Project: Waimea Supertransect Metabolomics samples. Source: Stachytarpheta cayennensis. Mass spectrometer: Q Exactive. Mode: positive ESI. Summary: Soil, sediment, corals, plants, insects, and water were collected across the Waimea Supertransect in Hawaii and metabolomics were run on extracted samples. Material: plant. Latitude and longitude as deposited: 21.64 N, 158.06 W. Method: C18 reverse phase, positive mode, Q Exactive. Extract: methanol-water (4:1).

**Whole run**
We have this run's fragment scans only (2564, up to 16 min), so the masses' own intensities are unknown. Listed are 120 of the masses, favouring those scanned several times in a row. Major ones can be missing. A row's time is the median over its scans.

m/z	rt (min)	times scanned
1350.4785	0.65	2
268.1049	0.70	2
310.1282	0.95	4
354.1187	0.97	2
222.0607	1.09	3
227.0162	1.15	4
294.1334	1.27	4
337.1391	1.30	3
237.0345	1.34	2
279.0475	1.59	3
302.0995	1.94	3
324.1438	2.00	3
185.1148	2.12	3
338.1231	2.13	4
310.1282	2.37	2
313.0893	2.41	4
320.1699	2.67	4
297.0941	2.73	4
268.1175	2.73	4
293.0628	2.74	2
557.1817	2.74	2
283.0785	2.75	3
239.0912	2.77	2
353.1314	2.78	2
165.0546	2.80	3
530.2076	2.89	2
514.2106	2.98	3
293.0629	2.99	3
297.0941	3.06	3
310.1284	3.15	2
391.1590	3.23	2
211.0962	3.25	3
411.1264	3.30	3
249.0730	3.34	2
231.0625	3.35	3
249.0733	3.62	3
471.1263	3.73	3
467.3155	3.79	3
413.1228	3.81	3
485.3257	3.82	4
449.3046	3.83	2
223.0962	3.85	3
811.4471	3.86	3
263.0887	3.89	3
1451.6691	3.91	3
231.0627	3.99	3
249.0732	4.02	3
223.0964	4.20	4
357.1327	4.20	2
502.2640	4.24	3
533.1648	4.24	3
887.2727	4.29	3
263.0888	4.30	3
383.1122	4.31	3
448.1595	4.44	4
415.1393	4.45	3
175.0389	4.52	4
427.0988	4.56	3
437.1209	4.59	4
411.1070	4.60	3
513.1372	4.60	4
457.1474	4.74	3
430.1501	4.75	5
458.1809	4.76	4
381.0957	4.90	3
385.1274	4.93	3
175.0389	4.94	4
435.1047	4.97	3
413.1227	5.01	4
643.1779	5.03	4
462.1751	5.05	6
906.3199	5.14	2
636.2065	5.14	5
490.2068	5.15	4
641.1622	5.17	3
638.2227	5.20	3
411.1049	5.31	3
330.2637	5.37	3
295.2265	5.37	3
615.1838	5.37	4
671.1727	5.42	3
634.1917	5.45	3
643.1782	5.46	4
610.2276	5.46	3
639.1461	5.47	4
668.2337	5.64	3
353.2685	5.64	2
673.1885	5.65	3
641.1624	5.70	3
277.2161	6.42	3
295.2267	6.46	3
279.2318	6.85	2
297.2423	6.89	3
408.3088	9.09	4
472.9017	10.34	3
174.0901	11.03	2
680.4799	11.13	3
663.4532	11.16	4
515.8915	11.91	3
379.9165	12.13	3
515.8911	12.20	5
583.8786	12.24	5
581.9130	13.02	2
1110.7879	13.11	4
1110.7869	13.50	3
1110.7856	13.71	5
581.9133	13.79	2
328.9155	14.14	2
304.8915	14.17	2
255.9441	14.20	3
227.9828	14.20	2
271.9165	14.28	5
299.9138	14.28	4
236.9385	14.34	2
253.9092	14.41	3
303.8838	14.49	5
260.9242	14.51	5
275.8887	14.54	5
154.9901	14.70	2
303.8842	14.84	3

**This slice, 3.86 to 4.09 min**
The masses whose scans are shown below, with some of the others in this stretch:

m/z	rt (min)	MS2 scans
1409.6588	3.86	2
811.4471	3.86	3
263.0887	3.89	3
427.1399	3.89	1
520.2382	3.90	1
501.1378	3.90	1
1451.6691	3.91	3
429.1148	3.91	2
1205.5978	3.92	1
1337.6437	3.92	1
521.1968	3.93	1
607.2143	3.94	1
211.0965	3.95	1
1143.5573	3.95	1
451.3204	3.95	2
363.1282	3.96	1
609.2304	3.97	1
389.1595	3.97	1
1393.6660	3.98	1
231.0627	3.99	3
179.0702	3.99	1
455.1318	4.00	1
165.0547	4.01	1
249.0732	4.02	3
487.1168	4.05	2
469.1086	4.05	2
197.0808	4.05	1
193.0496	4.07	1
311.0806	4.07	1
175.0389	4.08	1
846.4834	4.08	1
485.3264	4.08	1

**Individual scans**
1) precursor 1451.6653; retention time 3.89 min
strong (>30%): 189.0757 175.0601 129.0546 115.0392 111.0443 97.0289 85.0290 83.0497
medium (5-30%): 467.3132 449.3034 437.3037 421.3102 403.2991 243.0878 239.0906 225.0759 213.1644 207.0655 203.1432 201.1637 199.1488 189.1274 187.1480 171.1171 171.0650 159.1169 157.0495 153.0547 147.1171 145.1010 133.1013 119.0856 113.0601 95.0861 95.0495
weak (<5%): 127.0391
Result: Low-mass fragments fit 171.1171 C13H15+, 159.1169 C12H15+, 153.0547 C8H9O3+, 147.1171 C11H15+, 145.1010 C11H13+, 133.1013 C10H13+, 129.0546 C6H9O3+, 119.0856 C9H11+, 115.0392 C5H7O3+, 113.0601 C6H9O2+, 111.0443 C6H7O2+, 97.0289 C5H5O2+, 95.0861 C7H11+, 95.0495 C6H7O+, 85.0290 C4H5O2+, 83.0497 C5H7O+.

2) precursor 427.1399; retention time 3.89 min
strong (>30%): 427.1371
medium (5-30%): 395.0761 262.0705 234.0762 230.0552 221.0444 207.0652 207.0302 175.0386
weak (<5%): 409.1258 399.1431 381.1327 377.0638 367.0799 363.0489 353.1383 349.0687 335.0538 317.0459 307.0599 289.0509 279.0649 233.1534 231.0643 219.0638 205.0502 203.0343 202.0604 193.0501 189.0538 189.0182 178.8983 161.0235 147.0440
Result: Probably not a sample metabolite as such: calcium adduct ion, CaC18H26N3O5Na+. Confidence 0.64.

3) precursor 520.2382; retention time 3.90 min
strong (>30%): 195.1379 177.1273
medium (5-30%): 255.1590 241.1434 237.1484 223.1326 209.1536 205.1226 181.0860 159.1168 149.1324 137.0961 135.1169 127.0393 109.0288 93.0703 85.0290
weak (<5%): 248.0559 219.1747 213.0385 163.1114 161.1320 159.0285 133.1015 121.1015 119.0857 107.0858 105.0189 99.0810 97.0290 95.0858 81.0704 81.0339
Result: Likely formula C23H34O12 ([M+NH4]+, ion C23H38NO12+). Confidence 0.95.
Assigned peaks:
85.0290 C4H5O2+
93.0703 C7H9+
107.0858 C8H11+
109.0288 C6H5O2+
127.0393 C6H7O3+
133.1015 C10H13+
135.1169 C10H15+
137.0961 C9H13O+
149.1324 C11H17+
159.1168 C12H15+
177.1273 C12H17O+
181.0860 C10H13O3+
195.1379 C12H19O2+
205.1226 C13H17O2+
209.1536 C13H21O2+
223.1326 C13H19O3+
237.1484 C14H21O3+
241.1434 C13H21O4+
255.1590 C14H23O4+

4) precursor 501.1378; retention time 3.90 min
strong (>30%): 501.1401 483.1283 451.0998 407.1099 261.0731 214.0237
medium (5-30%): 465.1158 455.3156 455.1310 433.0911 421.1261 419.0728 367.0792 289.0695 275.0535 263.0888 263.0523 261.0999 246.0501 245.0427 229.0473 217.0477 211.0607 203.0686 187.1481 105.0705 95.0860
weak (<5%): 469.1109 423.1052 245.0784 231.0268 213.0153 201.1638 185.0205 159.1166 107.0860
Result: Ranked ion formulas (unconfirmed): C23H26NaO11+, score 0.09. Mass differences fit H2O to 483.1283. Low-mass fragments fit 105.0705 C8H9+, 95.0860 C7H11+.

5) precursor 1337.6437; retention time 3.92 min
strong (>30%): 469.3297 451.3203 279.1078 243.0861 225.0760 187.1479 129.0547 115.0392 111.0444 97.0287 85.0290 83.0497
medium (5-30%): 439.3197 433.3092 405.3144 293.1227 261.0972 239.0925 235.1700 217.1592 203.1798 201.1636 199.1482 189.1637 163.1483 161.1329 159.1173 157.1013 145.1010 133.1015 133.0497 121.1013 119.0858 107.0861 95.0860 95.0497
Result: Low-mass fragments fit 163.1483 C12H19+, 161.1329 C12H17+, 159.1173 C12H15+, 157.1013 C12H13+, 145.1010 C11H13+, 133.1015 C10H13+, 133.0497 C5H9O4+, 129.0547 C6H9O3+, 121.1013 C9H13+, 119.0858 C9H11+, 115.0392 C5H7O3+, 111.0444 C6H7O2+, 107.0861 C8H11+, 97.0287 C5H5O2+, 95.0860 C7H11+, 95.0497 C6H7O+, 85.0290 C4H5O2+, 83.0497 C5H7O+.

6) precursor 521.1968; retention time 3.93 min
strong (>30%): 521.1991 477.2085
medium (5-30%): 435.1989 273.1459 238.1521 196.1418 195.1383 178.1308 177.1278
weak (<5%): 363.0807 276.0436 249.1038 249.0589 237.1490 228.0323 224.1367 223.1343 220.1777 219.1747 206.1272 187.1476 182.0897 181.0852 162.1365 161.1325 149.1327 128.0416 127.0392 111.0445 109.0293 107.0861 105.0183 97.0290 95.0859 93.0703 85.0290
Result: Mass differences fit CO2 to 477.2085. Low-mass fragments fit 161.1325 C12H17+, 149.1327 C11H17+, 111.0445 C6H7O2+, 107.0861 C8H11+, 105.0183 C3H5O4+, 97.0290 C5H5O2+, 95.0859 C7H11+, 85.0290 C4H5O2+.

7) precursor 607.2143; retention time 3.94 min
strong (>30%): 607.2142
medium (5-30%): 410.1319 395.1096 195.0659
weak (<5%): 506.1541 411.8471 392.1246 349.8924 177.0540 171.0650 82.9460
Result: Likely formula C31H36O11 ([M+Na]+, ion C31H36NaO11+). Confidence 0.88.
Assigned peaks:
171.0650 C8H11O4+
177.0540 C10H9O3+
195.0659 C10H11O4+
392.1246 C21H21NaO6+•
395.1096 C20H20NaO7+
506.1541 C26H27NaO9+•
607.2142 precursor
Chance of each structure for C31H36O11 [M+Na]+:
0.29 buddlenol B, COc1cc(C(O)C(CO)Oc2c(OC)cc(C3Oc4c(OC)cc(C=CCO)cc4C3CO)cc2OC)ccc1O
0.09 Hedyotol C, COc1cc(C(O)C(CO)Oc2c(OC)cc(C3OCC4C(c5ccc(O)c(OC)c5)OCC34)cc2OC)ccc1O
0.62 something else

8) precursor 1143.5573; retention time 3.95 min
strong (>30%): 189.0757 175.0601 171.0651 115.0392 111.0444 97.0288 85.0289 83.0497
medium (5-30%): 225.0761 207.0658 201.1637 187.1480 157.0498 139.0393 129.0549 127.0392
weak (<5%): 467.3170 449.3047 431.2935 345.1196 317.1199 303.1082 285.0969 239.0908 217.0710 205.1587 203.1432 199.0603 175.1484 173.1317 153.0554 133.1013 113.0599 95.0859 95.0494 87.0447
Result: Ion formula probably C56H87O24+. Confidence 0.78. Likely class: Prenol lipids.
Assigned peaks:
83.0497 C5H7O+
85.0289 C4H5O2+
97.0288 C5H5O2+
111.0444 C6H7O2+
113.0599 C6H9O2+
115.0392 C5H7O3+
127.0392 C6H7O3+
129.0549 C6H9O3+
139.0393 C7H7O3+
157.0498 C7H9O4+
171.0651 C8H11O4+
175.0601 C7H11O5+
187.1480 C14H19+
189.0757 C8H13O5+
201.1637 C15H21+
203.1432 C14H19O+
207.0658 C11H11O4+
225.0761 C11H13O5+
345.1196 C15H21O9+

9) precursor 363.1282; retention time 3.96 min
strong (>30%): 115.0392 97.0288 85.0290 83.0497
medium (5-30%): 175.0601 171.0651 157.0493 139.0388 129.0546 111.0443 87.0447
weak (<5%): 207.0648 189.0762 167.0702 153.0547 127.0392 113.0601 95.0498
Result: Ion formula probably C15H23O10+. Confidence 0.70.
Assigned peaks:
83.0497 C5H7O+
85.0290 C4H5O2+
87.0447 C4H7O2+
95.0498 C6H7O+
97.0288 C5H5O2+
111.0443 C6H7O2+
115.0392 C5H7O3+
129.0546 C6H9O3+
139.0388 C7H7O3+
157.0493 C7H9O4+
167.0702 C9H11O3+
171.0651 C8H11O4+
175.0601 C7H11O5+

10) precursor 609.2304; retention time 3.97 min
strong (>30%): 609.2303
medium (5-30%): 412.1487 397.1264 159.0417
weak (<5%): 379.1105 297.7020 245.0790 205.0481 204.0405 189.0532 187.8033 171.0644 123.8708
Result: [M+Na]+ of C31H38O11; a weak lead is COc1cc(CC2COC(c3cc(OC)c(OC(CO)C(O)c4ccc(O)c(OC)c4)c(OC)c3)C2CO)ccc1O or something close to it. Confidence 0.51.
Assigned peaks:
159.0417 C8H8NaO2+
189.0532 C9H10NaO3+
205.0481 C9H10NaO4+
245.0790 C12H14NaO4+
397.1264 C20H22NaO7+
412.1487 C21H25NaO7+•
609.2303 precursor
Chance of each structure for C31H38O11 [M+Na]+:
0.25 COc1cc(CC2COC(c3cc(OC)c(OC(CO)C(O)c4ccc(O)c(OC)c4)c(OC)c3)C2CO)ccc1O
0.24 COc1cc(C(O)C(CO)Oc2c(OC)cc(C3Oc4c(OC)cc(CCCO)cc4C3CO)cc2OC)ccc1O
0.51 something else

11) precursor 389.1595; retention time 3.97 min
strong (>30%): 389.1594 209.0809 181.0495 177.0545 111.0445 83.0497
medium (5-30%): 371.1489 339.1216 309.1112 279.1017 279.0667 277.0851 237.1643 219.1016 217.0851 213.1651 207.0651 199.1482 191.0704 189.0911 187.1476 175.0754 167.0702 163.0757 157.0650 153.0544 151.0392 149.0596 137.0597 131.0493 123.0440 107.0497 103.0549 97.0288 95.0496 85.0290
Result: Ion formula C21H25O7+; adduct and structure open. Confidence 1.00.
Assigned peaks:
83.0497 C5H7O+
85.0290 C4H5O2+
95.0496 C6H7O+
97.0288 C5H5O2+
103.0549 C8H7+
107.0497 C7H7O+
111.0445 C6H7O2+
123.0440 C7H7O2+
131.0493 C9H7O+
137.0597 C8H9O2+
149.0596 C9H9O2+
151.0392 C8H7O3+
153.0544 C8H9O3+
157.0650 C11H9O+
163.0757 C10H11O2+
167.0702 C9H11O3+
175.0754 C11H11O2+
177.0545 C10H9O3+
181.0495 C9H9O4+
187.1476 C14H19+
189.0911 C12H13O2+
191.0704 C11H11O3+
199.1482 C15H19+
207.0651 C11H11O4+
209.0809 C11H13O4+
213.1651 C16H21+
219.1016 C13H15O3+
237.1643 C18H21+
279.1017 C18H15O3+
371.1489 C21H23O6+ (loss of H2O)
389.1594 precursor

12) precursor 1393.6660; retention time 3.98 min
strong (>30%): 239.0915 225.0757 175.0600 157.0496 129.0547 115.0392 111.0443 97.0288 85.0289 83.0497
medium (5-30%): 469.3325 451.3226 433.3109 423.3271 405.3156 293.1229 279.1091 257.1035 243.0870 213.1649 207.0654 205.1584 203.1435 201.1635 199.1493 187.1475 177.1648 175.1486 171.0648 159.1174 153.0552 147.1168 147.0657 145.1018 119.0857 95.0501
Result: Ion formula probably C66H105O31+. Confidence 0.70.
Assigned peaks:
83.0497 C5H7O+
85.0289 C4H5O2+
95.0501 C6H7O+
97.0288 C5H5O2+
111.0443 C6H7O2+
115.0392 C5H7O3+
119.0857 C9H11+
129.0547 C6H9O3+
145.1018 C11H13+
147.0657 C6H11O4+
147.1168 C11H15+
153.0552 C8H9O3+
157.0496 C7H9O4+
159.1174 C12H15+
171.0648 C8H11O4+
175.0600 C7H11O5+
175.1486 C13H19+
177.1648 C13H21+
187.1475 C14H19+
199.1493 C15H19+
201.1635 C15H21+
203.1435 C14H19O+
205.1584 C14H21O+
207.0654 C11H11O4+
213.1649 C16H21+
225.0757 C11H13O5+
239.0915 C12H15O5+
243.0870 C11H15O6+
293.1229 C12H21O8+
405.3156 C29H41O+
423.3271 C29H43O2+
433.3109 C30H41O2+
451.3226 C30H43O3+
469.3325 C30H45O4+

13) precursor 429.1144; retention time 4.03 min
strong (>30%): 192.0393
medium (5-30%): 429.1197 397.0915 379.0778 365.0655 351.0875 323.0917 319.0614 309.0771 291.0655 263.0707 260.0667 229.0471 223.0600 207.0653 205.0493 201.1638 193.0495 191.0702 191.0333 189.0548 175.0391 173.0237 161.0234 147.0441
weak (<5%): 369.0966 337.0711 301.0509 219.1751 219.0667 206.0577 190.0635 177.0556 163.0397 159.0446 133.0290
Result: Ranked ion formulas (unconfirmed): C20H22NaO9+, score 0.15.

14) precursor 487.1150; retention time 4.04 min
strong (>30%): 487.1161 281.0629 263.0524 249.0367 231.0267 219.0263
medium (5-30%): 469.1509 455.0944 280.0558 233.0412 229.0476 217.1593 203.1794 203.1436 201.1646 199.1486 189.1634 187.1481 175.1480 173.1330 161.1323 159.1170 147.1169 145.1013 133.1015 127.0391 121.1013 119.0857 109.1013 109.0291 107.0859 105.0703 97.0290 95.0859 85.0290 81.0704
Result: Low-mass fragments fit 173.1330 C13H17+, 161.1323 C12H17+, 159.1170 C12H15+, 147.1169 C11H15+, 145.1013 C11H13+, 133.1015 C10H13+, 127.0391 C6H7O3+, 121.1013 C9H13+, 119.0857 C9H11+, 109.1013 C8H13+, 109.0291 C6H5O2+, 107.0859 C8H11+, 105.0703 C8H9+, 97.0290 C5H5O2+, 95.0859 C7H11+, 85.0290 C4H5O2+, 81.0704 C6H9+.

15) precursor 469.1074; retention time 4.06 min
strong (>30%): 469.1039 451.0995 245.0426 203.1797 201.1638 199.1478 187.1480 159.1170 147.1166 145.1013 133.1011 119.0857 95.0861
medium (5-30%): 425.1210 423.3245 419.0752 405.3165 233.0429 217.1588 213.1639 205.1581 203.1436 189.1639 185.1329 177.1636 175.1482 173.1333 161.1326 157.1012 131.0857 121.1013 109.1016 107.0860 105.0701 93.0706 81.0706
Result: Ranked ion formulas (unconfirmed): C15H27NaO13P+, score 0.19. Low-mass fragments fit 173.1333 C13H17+, 161.1326 C12H17+, 159.1170 C12H15+, 157.1012 C12H13+, 147.1166 C11H15+, 145.1013 C11H13+, 133.1011 C10H13+, 131.0857 C10H11+, 121.1013 C9H13+, 119.0857 C9H11+, 109.1016 C8H13+, 107.0860 C8H11+, 105.0701 C8H9+, 95.0861 C7H11+.

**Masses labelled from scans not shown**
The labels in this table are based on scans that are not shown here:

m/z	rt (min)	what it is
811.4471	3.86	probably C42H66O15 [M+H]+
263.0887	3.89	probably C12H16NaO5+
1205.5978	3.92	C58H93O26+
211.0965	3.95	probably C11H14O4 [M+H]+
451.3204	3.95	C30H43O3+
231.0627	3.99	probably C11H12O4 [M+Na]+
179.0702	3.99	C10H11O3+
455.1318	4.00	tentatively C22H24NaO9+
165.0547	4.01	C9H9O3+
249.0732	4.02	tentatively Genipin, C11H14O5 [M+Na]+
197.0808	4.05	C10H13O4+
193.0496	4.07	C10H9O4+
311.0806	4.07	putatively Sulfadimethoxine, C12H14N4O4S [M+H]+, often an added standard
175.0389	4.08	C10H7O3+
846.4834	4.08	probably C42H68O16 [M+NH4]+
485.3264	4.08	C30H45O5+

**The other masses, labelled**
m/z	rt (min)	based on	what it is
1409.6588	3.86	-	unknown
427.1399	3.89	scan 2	probably a calcium adduct ion
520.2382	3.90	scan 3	probably C23H34O12 [M+NH4]+
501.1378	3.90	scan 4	unknown
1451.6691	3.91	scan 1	unknown
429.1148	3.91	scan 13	unknown
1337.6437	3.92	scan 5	unknown
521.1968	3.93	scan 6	unknown
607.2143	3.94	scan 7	probably C31H36O11 [M+Na]+
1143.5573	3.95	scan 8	tentatively C56H87O24+
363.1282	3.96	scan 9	tentatively C15H23O10+
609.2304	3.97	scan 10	tentatively COc1cc(CC2COC(c3cc(OC)c(OC(CO)C(O)c4ccc(O)c(OC)c4)c(OC)c3)C2CO)ccc1O or an isomer, C31H38O11 [M+Na]+
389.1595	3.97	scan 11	C21H25O7+
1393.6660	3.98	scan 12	tentatively C66H105O31+
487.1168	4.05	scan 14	unknown
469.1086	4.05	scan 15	unknown